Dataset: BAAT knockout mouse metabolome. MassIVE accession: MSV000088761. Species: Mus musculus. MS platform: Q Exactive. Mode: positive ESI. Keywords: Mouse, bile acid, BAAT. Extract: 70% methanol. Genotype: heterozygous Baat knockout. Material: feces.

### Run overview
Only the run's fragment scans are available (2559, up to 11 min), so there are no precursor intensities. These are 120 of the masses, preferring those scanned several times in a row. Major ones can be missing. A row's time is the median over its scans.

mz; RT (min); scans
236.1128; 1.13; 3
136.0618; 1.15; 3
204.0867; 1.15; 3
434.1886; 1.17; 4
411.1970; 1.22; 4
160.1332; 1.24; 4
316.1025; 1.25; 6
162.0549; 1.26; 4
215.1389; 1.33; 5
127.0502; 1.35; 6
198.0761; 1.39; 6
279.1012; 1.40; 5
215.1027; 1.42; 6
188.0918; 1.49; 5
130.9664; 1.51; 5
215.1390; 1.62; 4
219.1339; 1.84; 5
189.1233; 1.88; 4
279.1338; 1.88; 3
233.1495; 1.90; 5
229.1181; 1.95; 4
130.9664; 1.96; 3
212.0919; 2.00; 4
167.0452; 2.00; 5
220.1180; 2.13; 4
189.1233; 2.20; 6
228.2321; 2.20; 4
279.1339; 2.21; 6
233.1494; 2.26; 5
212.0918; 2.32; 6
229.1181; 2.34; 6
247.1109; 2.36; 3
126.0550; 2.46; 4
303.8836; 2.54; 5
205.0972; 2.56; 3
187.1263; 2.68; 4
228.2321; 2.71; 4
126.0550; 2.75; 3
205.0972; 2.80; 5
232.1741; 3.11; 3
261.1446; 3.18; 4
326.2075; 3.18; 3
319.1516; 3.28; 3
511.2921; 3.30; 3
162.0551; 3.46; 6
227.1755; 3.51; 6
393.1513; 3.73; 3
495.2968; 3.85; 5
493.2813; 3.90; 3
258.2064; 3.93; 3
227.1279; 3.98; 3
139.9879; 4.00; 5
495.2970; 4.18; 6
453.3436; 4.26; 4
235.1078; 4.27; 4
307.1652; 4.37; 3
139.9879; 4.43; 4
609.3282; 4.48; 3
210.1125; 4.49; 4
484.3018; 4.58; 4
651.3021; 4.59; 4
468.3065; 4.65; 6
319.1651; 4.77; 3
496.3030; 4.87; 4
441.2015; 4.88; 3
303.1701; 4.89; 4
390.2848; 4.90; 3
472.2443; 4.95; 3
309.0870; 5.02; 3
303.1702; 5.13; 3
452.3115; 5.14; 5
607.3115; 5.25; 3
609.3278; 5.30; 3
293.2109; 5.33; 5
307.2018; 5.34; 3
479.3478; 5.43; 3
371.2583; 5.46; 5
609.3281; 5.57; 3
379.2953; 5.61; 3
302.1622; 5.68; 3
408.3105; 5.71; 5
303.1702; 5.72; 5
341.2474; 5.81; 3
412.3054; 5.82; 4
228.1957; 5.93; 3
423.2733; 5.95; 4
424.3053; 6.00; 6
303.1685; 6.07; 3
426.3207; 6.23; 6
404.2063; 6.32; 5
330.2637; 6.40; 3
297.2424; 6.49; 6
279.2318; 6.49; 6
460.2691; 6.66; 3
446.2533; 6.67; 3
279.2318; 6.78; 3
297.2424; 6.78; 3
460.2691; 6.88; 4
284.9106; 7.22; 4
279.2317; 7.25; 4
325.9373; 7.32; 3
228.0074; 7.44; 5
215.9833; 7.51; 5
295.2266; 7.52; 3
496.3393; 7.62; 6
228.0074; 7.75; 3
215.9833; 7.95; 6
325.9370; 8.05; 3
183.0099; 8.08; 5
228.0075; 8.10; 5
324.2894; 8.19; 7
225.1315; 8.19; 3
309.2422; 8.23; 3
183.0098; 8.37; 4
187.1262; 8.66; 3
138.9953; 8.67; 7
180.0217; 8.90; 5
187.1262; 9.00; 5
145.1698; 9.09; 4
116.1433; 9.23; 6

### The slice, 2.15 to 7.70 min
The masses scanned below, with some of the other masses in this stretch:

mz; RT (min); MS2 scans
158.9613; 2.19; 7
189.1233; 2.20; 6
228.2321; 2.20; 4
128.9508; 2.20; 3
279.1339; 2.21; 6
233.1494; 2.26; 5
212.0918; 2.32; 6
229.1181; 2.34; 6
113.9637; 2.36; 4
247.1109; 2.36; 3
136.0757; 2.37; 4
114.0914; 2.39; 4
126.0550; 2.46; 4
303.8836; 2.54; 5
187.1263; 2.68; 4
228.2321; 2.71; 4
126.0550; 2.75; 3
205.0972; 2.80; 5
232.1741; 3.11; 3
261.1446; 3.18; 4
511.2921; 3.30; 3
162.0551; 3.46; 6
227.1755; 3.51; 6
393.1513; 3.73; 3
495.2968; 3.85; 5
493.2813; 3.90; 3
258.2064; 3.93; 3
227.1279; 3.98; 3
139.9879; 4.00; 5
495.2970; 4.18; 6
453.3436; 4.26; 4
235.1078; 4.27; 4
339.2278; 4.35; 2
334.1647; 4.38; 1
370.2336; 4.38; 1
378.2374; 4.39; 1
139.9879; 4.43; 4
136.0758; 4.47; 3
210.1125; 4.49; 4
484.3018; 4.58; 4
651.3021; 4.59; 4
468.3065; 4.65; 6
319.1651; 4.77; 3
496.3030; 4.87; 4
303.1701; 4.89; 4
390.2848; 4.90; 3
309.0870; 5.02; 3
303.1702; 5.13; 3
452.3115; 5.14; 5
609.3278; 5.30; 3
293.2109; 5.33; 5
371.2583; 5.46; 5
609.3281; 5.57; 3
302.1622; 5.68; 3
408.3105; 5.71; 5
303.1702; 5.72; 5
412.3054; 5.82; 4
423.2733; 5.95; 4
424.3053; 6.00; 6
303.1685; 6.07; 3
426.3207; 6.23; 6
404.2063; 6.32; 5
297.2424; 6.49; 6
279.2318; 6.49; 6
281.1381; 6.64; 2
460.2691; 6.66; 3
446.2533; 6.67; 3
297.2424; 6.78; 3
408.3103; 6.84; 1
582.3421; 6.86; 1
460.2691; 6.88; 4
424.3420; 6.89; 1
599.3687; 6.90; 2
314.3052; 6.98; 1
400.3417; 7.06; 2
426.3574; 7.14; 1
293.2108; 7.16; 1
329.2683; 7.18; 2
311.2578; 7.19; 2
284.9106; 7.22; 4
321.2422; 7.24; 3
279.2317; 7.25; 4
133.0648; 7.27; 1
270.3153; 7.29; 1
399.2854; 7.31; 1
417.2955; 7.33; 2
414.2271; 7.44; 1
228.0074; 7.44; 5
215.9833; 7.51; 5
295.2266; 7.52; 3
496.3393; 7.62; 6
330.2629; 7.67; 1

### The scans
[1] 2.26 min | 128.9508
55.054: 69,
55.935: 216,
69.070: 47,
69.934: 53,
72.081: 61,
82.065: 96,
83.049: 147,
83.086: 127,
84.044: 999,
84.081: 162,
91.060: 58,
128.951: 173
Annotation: No confident match or formula.

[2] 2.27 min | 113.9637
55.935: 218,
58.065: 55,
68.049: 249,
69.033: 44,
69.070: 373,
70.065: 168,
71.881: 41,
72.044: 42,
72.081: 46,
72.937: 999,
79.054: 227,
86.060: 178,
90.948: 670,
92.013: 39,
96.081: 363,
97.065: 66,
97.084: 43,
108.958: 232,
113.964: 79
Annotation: Reads as iron adduct ion (FeC2H4NO+). Confidence 0.97.

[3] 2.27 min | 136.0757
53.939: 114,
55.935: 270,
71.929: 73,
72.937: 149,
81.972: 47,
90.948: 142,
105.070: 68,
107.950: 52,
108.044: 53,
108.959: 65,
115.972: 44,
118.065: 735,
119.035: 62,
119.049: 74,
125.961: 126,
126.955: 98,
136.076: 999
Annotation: Ion formula C8H10NO+; adduct and structure open.

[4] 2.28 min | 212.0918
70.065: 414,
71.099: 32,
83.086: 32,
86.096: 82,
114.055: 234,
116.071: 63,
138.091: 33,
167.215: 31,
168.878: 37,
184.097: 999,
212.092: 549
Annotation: [M+H-H2O]+ of C10H15NO5; best candidate, uncertain: 1-(4-carboxybutanoyl)pyrrolidine-2-carboxylic acid, O=C(O)CCCC(=O)N1CCCC1C(=O)O. Confidence 0.66. Likely class: Carboxylic acids and derivatives.
Assigned peaks:
m/z 70.065 C4H8N+
m/z 114.055 C5H8NO2+
m/z 116.071 C5H10NO2+
m/z 184.097 C9H14NO3+
m/z 212.092 C10H14NO4+ precursor
Ranked candidates for C10H15NO5 [M+H-H2O]+:
1-(4-carboxybutanoyl)pyrrolidine-2-carboxylic acid, O=C(O)CCCC(=O)N1CCCC1C(=O)O: 66%
other: 34%

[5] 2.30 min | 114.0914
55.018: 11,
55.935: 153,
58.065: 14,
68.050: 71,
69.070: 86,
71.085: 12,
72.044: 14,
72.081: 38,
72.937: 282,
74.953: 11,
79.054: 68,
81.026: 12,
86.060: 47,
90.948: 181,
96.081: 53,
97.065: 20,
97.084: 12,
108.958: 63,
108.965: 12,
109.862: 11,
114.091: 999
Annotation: Likely formula C6H11NO ([M+H]+, ion C6H12NO+).

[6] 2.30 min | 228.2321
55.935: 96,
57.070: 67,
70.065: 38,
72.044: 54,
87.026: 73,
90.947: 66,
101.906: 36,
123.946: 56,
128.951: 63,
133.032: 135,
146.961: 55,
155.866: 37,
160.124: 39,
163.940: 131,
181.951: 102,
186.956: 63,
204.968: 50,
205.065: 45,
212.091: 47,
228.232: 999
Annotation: Likely inorganic or metal-containing ion. A better scan would help confirm this. Confidence 0.78.

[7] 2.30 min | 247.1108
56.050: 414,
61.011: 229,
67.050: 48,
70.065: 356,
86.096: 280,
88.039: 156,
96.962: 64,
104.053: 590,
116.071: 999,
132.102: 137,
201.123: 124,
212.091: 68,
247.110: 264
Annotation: Likely Methionylproline, CSCCC(N)C(=O)N1CCCC1C(=O)O or a close isomer (C10H18N2O3S, [M+H]+). Confidence 0.76. Likely class: Carboxylic acids and derivatives.
Assigned peaks:
m/z 56.050 C3H6N+
m/z 61.011 C2H5S+
m/z 70.065 C4H8N+
m/z 86.096 C5H12N+
m/z 88.039 C3H6NO2+
m/z 104.053 C4H10NS+
m/z 116.071 C5H10NO2+
m/z 132.102 C6H14NO2+
m/z 201.123 C9H17N2O3+
m/z 247.110 C10H19N2O3S+ precursor

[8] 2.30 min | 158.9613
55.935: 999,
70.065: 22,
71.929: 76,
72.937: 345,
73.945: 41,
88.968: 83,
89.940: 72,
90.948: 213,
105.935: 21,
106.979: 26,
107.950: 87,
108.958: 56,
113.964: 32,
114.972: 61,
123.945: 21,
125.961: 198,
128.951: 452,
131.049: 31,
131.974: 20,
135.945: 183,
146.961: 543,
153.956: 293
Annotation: Likely salt cluster ion. Confidence 0.80.

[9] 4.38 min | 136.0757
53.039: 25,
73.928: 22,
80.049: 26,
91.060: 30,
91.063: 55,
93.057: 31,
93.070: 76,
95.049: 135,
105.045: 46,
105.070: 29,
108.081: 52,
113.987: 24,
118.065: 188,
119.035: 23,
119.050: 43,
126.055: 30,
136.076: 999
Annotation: Ion formula C8H10NO+; adduct and structure open. Confidence 1.00.
Assigned peaks:
m/z 53.039 C4H5+
m/z 80.049 C5H6N+
m/z 93.057 C6H7N+•
m/z 93.070 C7H9+
m/z 95.049 C6H7O+
m/z 108.081 C7H10N+
m/z 118.065 C8H8N+
m/z 119.050 C8H7O+
m/z 136.076 C8H10NO+ precursor

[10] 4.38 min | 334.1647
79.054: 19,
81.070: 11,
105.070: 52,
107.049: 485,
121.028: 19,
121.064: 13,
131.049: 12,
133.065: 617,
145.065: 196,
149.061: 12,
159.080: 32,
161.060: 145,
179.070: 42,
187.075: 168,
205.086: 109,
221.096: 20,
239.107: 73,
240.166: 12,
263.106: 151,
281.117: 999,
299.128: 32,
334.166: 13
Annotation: Likely formula C18H20O5 ([M+NH4]+, ion C18H24NO5+). Confidence 0.99.
Assigned peaks:
m/z 105.070 C8H9+
m/z 107.049 C7H7O+
m/z 133.065 C9H9O+
m/z 145.065 C10H9O+
m/z 161.060 C10H9O2+
m/z 179.070 C10H11O3+
m/z 187.075 C12H11O2+
m/z 205.086 C12H13O3+
m/z 239.107 C16H15O2+
m/z 263.106 C18H15O2+
m/z 281.117 C18H17O3+
m/z 334.166 C18H24NO5+ precursor

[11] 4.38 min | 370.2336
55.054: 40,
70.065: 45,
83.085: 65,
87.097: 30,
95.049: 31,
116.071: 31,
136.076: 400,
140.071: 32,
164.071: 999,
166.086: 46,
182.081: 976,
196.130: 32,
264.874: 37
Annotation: Best ion formula, uncertain: C18H32N3O5+. Confidence 0.50.
Assigned peaks:
m/z 70.065 C4H8N+
m/z 83.085 C6H11+
m/z 136.076 C8H10NO+
m/z 164.071 C9H10NO2+
m/z 166.086 C9H12NO2+
m/z 182.081 C9H12NO3+

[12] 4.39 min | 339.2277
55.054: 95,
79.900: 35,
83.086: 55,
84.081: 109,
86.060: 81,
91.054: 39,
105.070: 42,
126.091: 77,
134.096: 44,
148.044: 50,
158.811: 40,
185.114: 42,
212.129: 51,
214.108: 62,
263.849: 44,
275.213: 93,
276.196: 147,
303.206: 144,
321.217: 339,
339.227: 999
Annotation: Ion formula C18H31N2O4+; adduct and structure open. Confidence 0.97.
Assigned peaks:
m/z 55.054 C4H7+
m/z 83.086 C6H11+
m/z 84.081 C5H10N+
m/z 86.060 C4H8NO+
m/z 91.054 C7H7+
m/z 105.070 C8H9+
m/z 126.091 C7H12NO+
m/z 134.096 C9H12N+
m/z 214.108 C10H16NO4+
m/z 276.196 C17H26NO2+
m/z 303.206 C18H27N2O2+
m/z 321.217 C18H29N2O3+
m/z 339.227 C18H31N2O4+ precursor
Ranked candidates for C18H30N2O4 [M+H]+:
O=C(O)C1CC2C3CCCCC3NC2C(C2CCC(O)C(O)C2)N1: 4%
CCC=CCC1C(=O)CCC1CC(=O)NC(CCCCN)C(=O)O (in silico): 3%
CCC=CCC1C(=O)CCC1CC(=O)NCCCCC(N)C(=O)O (in silico): 3%
other: 90%

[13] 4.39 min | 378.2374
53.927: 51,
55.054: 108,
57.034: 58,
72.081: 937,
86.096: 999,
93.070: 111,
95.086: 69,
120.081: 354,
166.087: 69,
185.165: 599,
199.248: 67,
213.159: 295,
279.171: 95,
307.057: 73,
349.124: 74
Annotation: Likely formula C20H31N3O4 ([M+H]+, ion C20H32N3O4+). Confidence 0.98. Likely class: Polypeptides.
Assigned peaks:
m/z 55.054 C4H7+
m/z 57.034 C3H5O+
m/z 72.081 C4H10N+
m/z 86.096 C5H12N+
m/z 93.070 C7H9+
m/z 95.086 C7H11+
m/z 120.081 C8H10N+
m/z 166.087 C9H12NO2+
m/z 185.165 C10H21N2O+
m/z 213.159 C11H21N2O2+
m/z 279.171 C15H23N2O3+
Ranked candidates for C20H31N3O4 [M+H]+:
Ile-Val-Phe, CCC(C)C(N)C(=O)NC(C(=O)NC(Cc1ccccc1)C(=O)O)C(C)C: 44%
Leu-Val-Phe, CC(C)CC(N)C(=O)NC(C(=O)NC(Cc1ccccc1)C(=O)O)C(C)C: 4%
Val-Ile-Phe, CCC(C)C(NC(=O)C(N)C(C)C)C(=O)NC(Cc1ccccc1)C(=O)O: 3%
other: 49%

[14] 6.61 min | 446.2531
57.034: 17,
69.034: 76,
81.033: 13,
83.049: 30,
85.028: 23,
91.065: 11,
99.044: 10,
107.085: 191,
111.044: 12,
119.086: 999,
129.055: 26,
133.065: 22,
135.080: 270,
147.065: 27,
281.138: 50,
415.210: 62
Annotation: Likely formula C25H32O6 ([M+NH4]+, ion C25H36NO6+). Confidence 0.90.
Assigned peaks:
m/z 69.034 C4H5O+
m/z 107.085 C8H11+
m/z 119.086 C9H11+
m/z 135.080 C9H11O+
m/z 281.138 C15H21O5+
Ranked candidates for C25H32O6 [M+NH4]+:
Cc1ccc(C2OC(C(O)CO)C3OC(c4ccc(C)c(C)c4)OC(C)C3O2)cc1C: 13%
Cc1ccc(C2OC3COC(c4ccc(C(C)C)cc4)OC3C(C(O)CO)O2)cc1C: 9%
Cc1ccc(C2OCC3OC(c4ccc(C(C)C)cc4)OC(C(O)CO)C3O2)cc1C: 5%
other: 73%

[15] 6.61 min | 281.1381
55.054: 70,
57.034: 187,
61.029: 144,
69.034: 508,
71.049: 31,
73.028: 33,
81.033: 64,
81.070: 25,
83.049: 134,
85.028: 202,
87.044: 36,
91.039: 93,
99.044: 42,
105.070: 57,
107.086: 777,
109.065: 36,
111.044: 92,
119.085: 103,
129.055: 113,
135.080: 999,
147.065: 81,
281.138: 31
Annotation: Ion formula C15H21O5+; adduct and structure open. Confidence 1.00.
Assigned peaks:
m/z 55.054 C4H7+
m/z 57.034 C3H5O+
m/z 61.029 C2H5O2+
m/z 69.034 C4H5O+
m/z 81.033 C5H5O+
m/z 83.049 C5H7O+
m/z 85.028 C4H5O2+
m/z 91.039 C3H7O3+
m/z 99.044 C5H7O2+
m/z 105.070 C8H9+
m/z 107.086 C8H11+
m/z 111.044 C6H7O2+
m/z 119.085 C9H11+
m/z 129.055 C6H9O3+
m/z 135.080 C9H11O+
m/z 147.065 C6H11O4+
m/z 281.138 C15H21O5+ precursor
Ranked candidates for C15H22O6 [M+H-H2O]+:
Cc1ccc(C2OC(CO)C(O)C(C(O)CO)O2)cc1C: 27%
Cc1ccc(C2OCC(O)C(C(O)C(O)CO)O2)cc1C: 9%
Cc1ccc(C2OCC(O)C(C(O)C(O)CO)O2)c(C)c1: 7%
other: 57%

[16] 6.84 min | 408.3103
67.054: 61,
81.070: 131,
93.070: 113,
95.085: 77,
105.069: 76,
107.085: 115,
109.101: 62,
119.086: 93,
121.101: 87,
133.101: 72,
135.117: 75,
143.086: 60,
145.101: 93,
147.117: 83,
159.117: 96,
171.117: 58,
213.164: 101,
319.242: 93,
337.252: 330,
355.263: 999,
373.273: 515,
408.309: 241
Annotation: Ion formula C24H42NO4+; adduct and structure open. Confidence 1.00. Likely class: Steroids and steroid derivatives.
Assigned peaks:
m/z 67.054 C5H7+
m/z 81.070 C6H9+
m/z 93.070 C7H9+
m/z 95.085 C7H11+
m/z 105.069 C8H9+
m/z 107.085 C8H11+
m/z 109.101 C8H13+
m/z 119.086 C9H11+
m/z 121.101 C9H13+
m/z 133.101 C10H13+
m/z 135.117 C10H15+
m/z 143.086 C11H11+
m/z 145.101 C11H13+
m/z 147.117 C11H15+
m/z 159.117 C12H15+
m/z 171.117 C13H15+
m/z 213.164 C16H21+
m/z 319.242 C24H31+
m/z 337.252 C24H33O+
m/z 355.263 C24H35O2+
m/z 373.273 C24H37O3+
m/z 408.309 C24H42NO4+ precursor

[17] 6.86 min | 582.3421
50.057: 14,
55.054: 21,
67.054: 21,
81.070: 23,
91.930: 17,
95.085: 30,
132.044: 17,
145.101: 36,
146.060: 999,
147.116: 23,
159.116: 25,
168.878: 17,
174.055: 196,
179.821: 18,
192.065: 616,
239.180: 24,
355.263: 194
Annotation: Likely formula C34H47NO7 ([M+H]+, ion C34H48NO7+). Confidence 0.98. Likely class: Steroids and steroid derivatives.
Assigned peaks:
m/z 146.060 C9H8NO+
m/z 174.055 C10H8NO2+
m/z 192.065 C10H10NO3+
m/z 355.263 C24H35O2+
Ranked candidates for C34H47NO7 [M+H]+:
CC(CCC(=O)O)C1CCC2C3C(O)CC4CC(OC(=O)CC5C(=O)Nc6ccccc65)CCC4(C)C3CC(O)C12C (in silico): 17%
other: 83%

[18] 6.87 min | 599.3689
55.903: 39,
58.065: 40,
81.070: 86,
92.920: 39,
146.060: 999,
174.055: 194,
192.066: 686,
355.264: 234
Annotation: Appears at about the same time as scan 17, and together they fit one molecule, C34H47NO7, as [M+H]+ there and [M+NH4]+ here. The ion is then C34H51N2O7+.
Assigned peaks:
m/z 81.070 C6H9+
m/z 146.060 C9H8NO+
m/z 174.055 C10H8NO2+
m/z 192.066 C10H10NO3+
m/z 355.264 C24H35O2+
Ranked candidates for C34H47NO7 [M+NH4]+:
CC(CCC(=O)O)C1CCC2C3C(O)CC4CC(OC(=O)CC5C(=O)Nc6ccccc65)CCC4(C)C3CC(O)C12C (in silico): 15%
other: 85%

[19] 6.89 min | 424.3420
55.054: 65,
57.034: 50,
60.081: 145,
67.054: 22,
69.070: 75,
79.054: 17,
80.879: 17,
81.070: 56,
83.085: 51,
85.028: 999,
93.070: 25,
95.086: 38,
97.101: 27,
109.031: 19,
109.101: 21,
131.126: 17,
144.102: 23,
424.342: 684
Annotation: Ion formula C25H46NO4+; adduct and structure open. Confidence 1.00. Likely class: Fatty Acyls.
Assigned peaks:
m/z 55.054 C4H7+
m/z 57.034 C3H5O+
m/z 60.081 C3H10N+
m/z 69.070 C5H9+
m/z 81.070 C6H9+
m/z 83.085 C6H11+
m/z 85.028 C4H5O2+
m/z 424.342 C25H46NO4+ precursor

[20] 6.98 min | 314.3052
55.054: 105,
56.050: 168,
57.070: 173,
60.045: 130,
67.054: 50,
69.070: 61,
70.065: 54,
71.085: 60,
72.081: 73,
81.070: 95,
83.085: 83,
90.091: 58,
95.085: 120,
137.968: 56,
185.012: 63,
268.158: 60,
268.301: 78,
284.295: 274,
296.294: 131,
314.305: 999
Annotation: Ion formula C19H40NO2+; adduct and structure open. Confidence 1.00.
Assigned peaks:
m/z 55.054 C4H7+
m/z 56.050 C3H6N+
m/z 57.070 C4H9+
m/z 60.045 C2H6NO+
m/z 67.054 C5H7+
m/z 69.070 C5H9+
m/z 70.065 C4H8N+
m/z 71.085 C5H11+
m/z 72.081 C4H10N+
m/z 81.070 C6H9+
m/z 83.085 C6H11+
m/z 90.091 C4H12NO+
m/z 95.085 C7H11+
m/z 268.301 C18H38N+
m/z 284.295 C18H38NO+
m/z 296.294 C19H38NO+
m/z 314.305 C19H40NO2+ precursor
Ranked candidates for C19H39NO2 [M+H]+:
2-amino-1-hydroxynonadecan-3-one, CCCCCCCCCCCCCCCCC(=O)C(N)CO: 10%
other: 90%

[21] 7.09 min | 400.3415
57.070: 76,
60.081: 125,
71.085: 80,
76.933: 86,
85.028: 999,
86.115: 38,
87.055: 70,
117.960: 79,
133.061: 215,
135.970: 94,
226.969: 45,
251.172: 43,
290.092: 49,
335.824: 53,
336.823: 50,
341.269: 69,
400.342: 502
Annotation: Lipid: CAR 16:0 (C23H45NO4, [M+H]+).
Assigned peaks:
m/z 57.070 C4H9+
m/z 60.081 C3H10N+
m/z 71.085 C5H11+
m/z 85.028 C4H5O2+
m/z 341.269 C20H37O4+
m/z 400.342 C23H46NO4+ precursor

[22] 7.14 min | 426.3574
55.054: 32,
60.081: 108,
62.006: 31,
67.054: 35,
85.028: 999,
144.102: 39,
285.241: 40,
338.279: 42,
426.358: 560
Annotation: Ion formula C25H48NO4+; adduct and structure open. Confidence 1.00. Likely class: Fatty Acyls.
Assigned peaks:
m/z 60.081 C3H10N+
m/z 85.028 C4H5O2+
m/z 426.358 C25H48NO4+ precursor

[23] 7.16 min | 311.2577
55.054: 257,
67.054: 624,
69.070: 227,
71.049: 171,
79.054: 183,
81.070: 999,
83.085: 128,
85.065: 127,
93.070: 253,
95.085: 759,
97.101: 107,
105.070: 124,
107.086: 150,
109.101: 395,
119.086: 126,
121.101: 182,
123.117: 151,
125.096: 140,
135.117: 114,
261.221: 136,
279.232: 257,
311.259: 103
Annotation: Ion formula C19H35O3+; adduct and structure open. Confidence 1.00.
Assigned peaks:
m/z 55.054 C4H7+
m/z 67.054 C5H7+
m/z 69.070 C5H9+
m/z 71.049 C4H7O+
m/z 79.054 C6H7+
m/z 81.070 C6H9+
m/z 83.085 C6H11+
m/z 85.065 C5H9O+
m/z 93.070 C7H9+
m/z 95.085 C7H11+
m/z 97.101 C7H13+
m/z 105.070 C8H9+
m/z 107.086 C8H11+
m/z 109.101 C8H13+
m/z 119.086 C9H11+
m/z 121.101 C9H13+
m/z 123.117 C9H15+
m/z 125.096 C8H13O+
m/z 135.117 C10H15+
m/z 261.221 C18H29O+
m/z 279.232 C18H31O2+
m/z 311.259 C19H35O3+ precursor

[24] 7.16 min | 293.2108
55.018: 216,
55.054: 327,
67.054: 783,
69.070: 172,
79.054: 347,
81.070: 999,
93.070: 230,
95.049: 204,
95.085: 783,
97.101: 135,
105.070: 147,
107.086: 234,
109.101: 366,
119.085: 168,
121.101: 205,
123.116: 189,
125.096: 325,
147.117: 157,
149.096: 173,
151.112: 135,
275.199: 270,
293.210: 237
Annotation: Ion formula C18H29O3+; adduct and structure open. Confidence 1.00. Likely class: Fatty Acyls.
Assigned peaks:
m/z 55.018 C3H3O+
m/z 55.054 C4H7+
m/z 67.054 C5H7+
m/z 69.070 C5H9+
m/z 79.054 C6H7+
m/z 81.070 C6H9+
m/z 93.070 C7H9+
m/z 95.049 C6H7O+
m/z 95.085 C7H11+
m/z 97.101 C7H13+
m/z 105.070 C8H9+
m/z 107.086 C8H11+
m/z 109.101 C8H13+
m/z 119.085 C9H11+
m/z 121.101 C9H13+
m/z 123.116 C9H15+
m/z 125.096 C8H13O+
m/z 147.117 C11H15+
m/z 149.096 C10H13O+
m/z 151.112 C10H15O+
m/z 275.199 C18H27O2+
m/z 293.210 C18H29O3+ precursor

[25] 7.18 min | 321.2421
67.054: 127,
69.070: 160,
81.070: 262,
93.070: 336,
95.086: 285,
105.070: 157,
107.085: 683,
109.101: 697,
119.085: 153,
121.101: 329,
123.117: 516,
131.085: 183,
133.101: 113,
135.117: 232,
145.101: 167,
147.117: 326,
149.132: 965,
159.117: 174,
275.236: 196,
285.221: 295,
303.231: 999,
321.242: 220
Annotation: Likely formula C20H32O3 ([M+H]+, ion C20H33O3+). Confidence 0.83. Likely class: Prenol lipids.
Assigned peaks:
m/z 67.054 C5H7+
m/z 69.070 C5H9+
m/z 81.070 C6H9+
m/z 93.070 C7H9+
m/z 95.086 C7H11+
m/z 105.070 C8H9+
m/z 107.085 C8H11+
m/z 109.101 C8H13+
m/z 119.085 C9H11+
m/z 121.101 C9H13+
m/z 123.117 C9H15+
m/z 131.085 C10H11+
m/z 133.101 C10H13+
m/z 135.117 C10H15+
m/z 145.101 C11H13+
m/z 147.117 C11H15+
m/z 149.132 C11H17+
m/z 159.117 C12H15+
m/z 275.236 C19H31O+
m/z 285.221 C20H29O+
m/z 303.231 C20H31O2+
m/z 321.242 C20H33O3+ precursor

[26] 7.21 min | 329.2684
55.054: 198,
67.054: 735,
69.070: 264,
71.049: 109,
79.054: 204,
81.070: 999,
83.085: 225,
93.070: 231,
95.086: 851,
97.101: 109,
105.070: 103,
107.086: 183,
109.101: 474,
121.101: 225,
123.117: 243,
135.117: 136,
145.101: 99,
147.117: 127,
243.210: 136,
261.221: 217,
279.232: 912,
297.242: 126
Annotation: Likely formula C19H36O4 ([M+H]+, ion C19H37O4+). Confidence 0.87.
Assigned peaks:
m/z 55.054 C4H7+
m/z 67.054 C5H7+
m/z 69.070 C5H9+
m/z 71.049 C4H7O+
m/z 79.054 C6H7+
m/z 81.070 C6H9+
m/z 83.085 C6H11+
m/z 93.070 C7H9+
m/z 95.086 C7H11+
m/z 97.101 C7H13+
m/z 105.070 C8H9+
m/z 107.086 C8H11+
m/z 109.101 C8H13+
m/z 121.101 C9H13+
m/z 123.117 C9H15+
m/z 135.117 C10H15+
m/z 145.101 C11H13+
m/z 147.117 C11H15+
m/z 261.221 C18H29O+
m/z 279.232 C18H31O2+
m/z 297.242 C18H33O3+

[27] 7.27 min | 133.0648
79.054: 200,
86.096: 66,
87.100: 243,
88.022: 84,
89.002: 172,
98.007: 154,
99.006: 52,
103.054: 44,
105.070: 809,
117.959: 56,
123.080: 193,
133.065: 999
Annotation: Ion formula C9H9O+; adduct and structure open. Confidence 1.00. Likely class: Benzene and substituted derivatives.
Assigned peaks:
m/z 79.054 C6H7+
m/z 103.054 C8H7+
m/z 105.070 C8H9+
m/z 133.065 C9H9O+ precursor

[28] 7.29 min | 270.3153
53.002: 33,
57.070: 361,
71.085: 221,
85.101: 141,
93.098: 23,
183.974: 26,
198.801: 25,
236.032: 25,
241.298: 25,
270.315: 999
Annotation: Ion formula C18H40N+; adduct and structure open. Confidence 1.00. Likely class: Organonitrogen compounds.
Assigned peaks:
m/z 57.070 C4H9+
m/z 71.085 C5H11+
m/z 85.101 C6H13+
m/z 270.315 C18H40N+ precursor

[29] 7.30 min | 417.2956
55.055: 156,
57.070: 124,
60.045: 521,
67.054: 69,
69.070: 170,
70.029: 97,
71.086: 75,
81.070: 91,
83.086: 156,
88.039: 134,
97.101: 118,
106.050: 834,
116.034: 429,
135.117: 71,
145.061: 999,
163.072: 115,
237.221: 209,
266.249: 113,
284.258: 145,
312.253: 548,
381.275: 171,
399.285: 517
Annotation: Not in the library, but it fragments like 3-hydroxyhexadecanoyl serine (CCCCCCCCCCCCCC(O)CC(=O)NC(CO)C(=O)O) offset by +57.0215 = +C2H3NO. Formula C21H40N2O6, [M+H]+. Treat the relationship as a lead only.
Assigned peaks:
m/z 55.055 C4H7+
m/z 57.070 C4H9+
m/z 60.045 C2H6NO+
m/z 67.054 C5H7+
m/z 69.070 C5H9+
m/z 71.086 C5H11+
m/z 81.070 C6H9+
m/z 83.086 C6H11+
m/z 88.039 C3H6NO2+
m/z 97.101 C7H13+
m/z 106.050 C3H8NO3+
m/z 135.117 C10H15+
m/z 145.061 C5H9N2O3+
m/z 163.072 C5H11N2O4+
m/z 237.221 C16H29O+
m/z 381.275 C21H37N2O4+
m/z 399.285 C21H39N2O5+

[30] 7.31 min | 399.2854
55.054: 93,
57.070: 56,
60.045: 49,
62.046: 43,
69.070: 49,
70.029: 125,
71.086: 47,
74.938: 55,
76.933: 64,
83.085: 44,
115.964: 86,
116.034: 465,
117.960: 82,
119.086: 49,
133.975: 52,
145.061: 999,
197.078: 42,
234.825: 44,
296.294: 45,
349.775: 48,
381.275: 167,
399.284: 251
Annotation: Appears at about the same time as scan 29, and the two masses fit one molecule, C21H40N2O6, as [M+H]+ there and [M+H-H2O]+ here. So this ion is probably C21H39N2O5+.
Assigned peaks:
m/z 55.054 C4H7+
m/z 57.070 C4H9+
m/z 60.045 C2H6NO+
m/z 69.070 C5H9+
m/z 70.029 C3H4NO+
m/z 71.086 C5H11+
m/z 83.085 C6H11+
m/z 116.034 C4H6NO3+
m/z 119.086 C9H11+
m/z 145.061 C5H9N2O3+
m/z 296.294 C19H38NO+
m/z 381.275 C21H37N2O4+
m/z 399.284 C21H39N2O5+ precursor

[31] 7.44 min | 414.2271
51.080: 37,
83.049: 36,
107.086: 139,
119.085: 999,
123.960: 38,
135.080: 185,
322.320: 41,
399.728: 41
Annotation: Likely formula C24H28O5 ([M+NH4]+, ion C24H32NO5+). Confidence 0.92.
Assigned peaks:
m/z 107.086 C8H11+
m/z 119.085 C9H11+
m/z 135.080 C9H11O+

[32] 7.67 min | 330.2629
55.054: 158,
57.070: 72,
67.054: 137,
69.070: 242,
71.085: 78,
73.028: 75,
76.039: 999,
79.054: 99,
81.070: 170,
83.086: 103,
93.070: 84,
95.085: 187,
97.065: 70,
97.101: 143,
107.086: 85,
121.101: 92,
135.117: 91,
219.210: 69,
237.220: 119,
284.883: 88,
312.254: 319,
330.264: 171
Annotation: Putatively 3-hydroxyhexadecanoyl glycine (C18H35NO4, [M+H]+): CCCCCCCCCCCCCC(O)CC(=O)NCC(=O)O Chain, branch and double-bond positions are not determined. Belongs to Carboxylic acids and derivatives.
Assigned peaks:
m/z 55.054 C4H7+
m/z 57.070 C4H9+
m/z 67.054 C5H7+
m/z 69.070 C5H9+
m/z 71.085 C5H11+
m/z 76.039 C2H6NO2+
m/z 79.054 C6H7+
m/z 81.070 C6H9+
m/z 83.086 C6H11+
m/z 93.070 C7H9+
m/z 95.085 C7H11+
m/z 97.065 C6H9O+
m/z 97.101 C7H13+
m/z 107.086 C8H11+
m/z 121.101 C9H13+
m/z 135.117 C10H15+
m/z 219.210 C16H27+
m/z 237.220 C16H29O+
m/z 312.254 C18H34NO3+
m/z 330.264 C18H36NO4+ precursor

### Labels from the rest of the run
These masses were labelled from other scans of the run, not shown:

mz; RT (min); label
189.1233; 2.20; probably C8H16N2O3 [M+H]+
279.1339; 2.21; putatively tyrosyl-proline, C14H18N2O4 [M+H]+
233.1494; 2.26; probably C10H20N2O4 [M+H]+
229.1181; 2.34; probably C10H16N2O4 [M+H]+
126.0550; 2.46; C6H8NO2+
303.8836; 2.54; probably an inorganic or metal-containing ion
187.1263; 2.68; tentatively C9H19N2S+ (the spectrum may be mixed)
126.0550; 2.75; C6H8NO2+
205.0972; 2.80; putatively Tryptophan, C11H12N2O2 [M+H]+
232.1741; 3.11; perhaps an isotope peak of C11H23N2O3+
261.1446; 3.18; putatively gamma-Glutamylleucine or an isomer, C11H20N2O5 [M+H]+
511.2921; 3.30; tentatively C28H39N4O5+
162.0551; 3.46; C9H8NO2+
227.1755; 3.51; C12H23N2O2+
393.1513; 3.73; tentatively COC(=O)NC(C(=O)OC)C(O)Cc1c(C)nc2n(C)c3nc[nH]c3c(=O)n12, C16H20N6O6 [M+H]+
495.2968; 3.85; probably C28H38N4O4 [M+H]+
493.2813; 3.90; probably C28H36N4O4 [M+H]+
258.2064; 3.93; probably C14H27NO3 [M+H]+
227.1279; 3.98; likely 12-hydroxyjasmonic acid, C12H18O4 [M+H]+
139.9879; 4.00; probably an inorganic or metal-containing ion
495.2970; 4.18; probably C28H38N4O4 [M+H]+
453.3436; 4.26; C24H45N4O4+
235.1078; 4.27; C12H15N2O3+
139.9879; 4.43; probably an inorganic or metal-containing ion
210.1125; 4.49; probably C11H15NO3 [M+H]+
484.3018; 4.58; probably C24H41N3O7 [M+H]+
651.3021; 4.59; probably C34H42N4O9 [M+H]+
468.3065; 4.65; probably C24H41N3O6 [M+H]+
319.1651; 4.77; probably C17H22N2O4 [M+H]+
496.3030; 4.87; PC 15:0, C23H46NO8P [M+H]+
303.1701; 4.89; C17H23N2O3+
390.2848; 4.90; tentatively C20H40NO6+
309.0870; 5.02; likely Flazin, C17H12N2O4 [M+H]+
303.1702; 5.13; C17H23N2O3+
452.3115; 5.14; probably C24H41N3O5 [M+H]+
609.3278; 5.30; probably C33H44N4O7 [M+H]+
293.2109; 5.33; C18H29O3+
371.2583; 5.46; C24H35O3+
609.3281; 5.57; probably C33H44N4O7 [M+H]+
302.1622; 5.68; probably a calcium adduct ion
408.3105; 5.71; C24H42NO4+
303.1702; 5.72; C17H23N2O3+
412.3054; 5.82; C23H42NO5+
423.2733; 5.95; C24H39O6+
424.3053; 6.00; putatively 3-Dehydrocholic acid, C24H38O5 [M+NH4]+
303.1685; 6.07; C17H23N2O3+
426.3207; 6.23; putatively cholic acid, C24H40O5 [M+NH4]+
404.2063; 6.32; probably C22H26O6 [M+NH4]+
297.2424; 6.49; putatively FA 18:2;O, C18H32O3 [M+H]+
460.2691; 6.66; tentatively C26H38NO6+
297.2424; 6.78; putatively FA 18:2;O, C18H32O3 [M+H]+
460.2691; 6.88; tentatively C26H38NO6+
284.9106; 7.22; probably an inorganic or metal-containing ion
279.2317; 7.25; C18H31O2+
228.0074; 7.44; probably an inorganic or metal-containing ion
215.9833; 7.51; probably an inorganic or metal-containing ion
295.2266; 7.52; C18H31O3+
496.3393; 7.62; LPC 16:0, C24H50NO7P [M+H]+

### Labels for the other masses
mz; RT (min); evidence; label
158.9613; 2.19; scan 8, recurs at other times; probably a salt cluster ion (perhaps background, or a peak's tail)
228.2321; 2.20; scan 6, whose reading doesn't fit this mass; unknown
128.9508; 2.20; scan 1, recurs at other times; unknown (perhaps background, or a peak's tail)
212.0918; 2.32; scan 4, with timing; tentatively 1-(4-carboxybutanoyl)pyrrolidine-2-carboxylic acid, C10H15NO5 [M+H-H2O]+, though it may just be [M+H-NH3]+ of the molecule that gives 229.1181 (C10H16N2O4)
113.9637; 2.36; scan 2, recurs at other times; probably an iron adduct ion (perhaps background, or a peak's tail)
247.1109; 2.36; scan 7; likely Methionylproline or an isomer, C10H18N2O3S [M+H]+
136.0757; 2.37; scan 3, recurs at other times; probably C8H10NO+ (perhaps background, or a peak's tail)
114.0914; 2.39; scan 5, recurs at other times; probably C6H11NO [M+H]+ (perhaps background, or a peak's tail)
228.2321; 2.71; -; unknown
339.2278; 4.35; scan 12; C18H31N2O4+
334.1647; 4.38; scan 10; probably C18H20O5 [M+NH4]+
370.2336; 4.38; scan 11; tentatively C18H32N3O5+
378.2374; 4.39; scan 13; probably C20H31N3O4 [M+H]+
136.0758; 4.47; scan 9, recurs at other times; C8H10NO+ (perhaps background, or a peak's tail)
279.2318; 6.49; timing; probably [M+H-H2O]+ of the molecule that gives 297.2424 (putatively FA 18:2;O)
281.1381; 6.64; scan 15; C15H21O5+
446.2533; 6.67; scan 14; probably C25H32O6 [M+NH4]+
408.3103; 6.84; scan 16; C24H42NO4+
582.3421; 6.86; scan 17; probably C34H47NO7 [M+H]+
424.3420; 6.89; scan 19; C25H46NO4+
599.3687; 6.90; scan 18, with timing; probably [M+NH4]+ of the molecule that gives 582.3421 (C34H47NO7)
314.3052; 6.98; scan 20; C19H40NO2+
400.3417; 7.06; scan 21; CAR 16:0, C23H45NO4 [M+H]+
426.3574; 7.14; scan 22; C25H48NO4+
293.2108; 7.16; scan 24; C18H29O3+
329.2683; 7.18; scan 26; probably C19H36O4 [M+H]+
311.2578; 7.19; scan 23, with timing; probably [M+H-H2O]+ of the molecule that gives 329.2683 (C19H36O4)
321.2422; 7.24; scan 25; probably C20H32O3 [M+H]+
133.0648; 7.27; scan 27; C9H9O+
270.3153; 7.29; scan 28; C18H40N+
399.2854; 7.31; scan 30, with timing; probably [M+H-H2O]+ of the molecule that gives 417.2955 (C21H40N2O6)
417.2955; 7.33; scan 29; probably C21H40N2O6 [M+H]+
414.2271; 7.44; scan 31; probably C24H28O5 [M+NH4]+
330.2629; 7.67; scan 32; putatively 3-hydroxyhexadecanoyl glycine or an isomer, C18H35NO4 [M+H]+

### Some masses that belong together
- At 6.49 min, 2 masses probably come from one molecule, putatively FA 18:2;O (C18H32O3): 297.2424 [M+H]+ and 279.2318 [M+H-H2O]+.
- At 6.86 min, 2 masses probably come from one molecule, C34H47NO7: 582.3421 [M+H]+ and 599.3687 [M+NH4]+.
- At 7.18 min, 2 masses probably come from one molecule, C19H36O4: 329.2683 [M+H]+ and 311.2578 [M+H-H2O]+.
- At 7.33 min, 2 masses probably come from one molecule, C21H40N2O6: 417.2955 [M+H]+ and 399.2854 [M+H-H2O]+.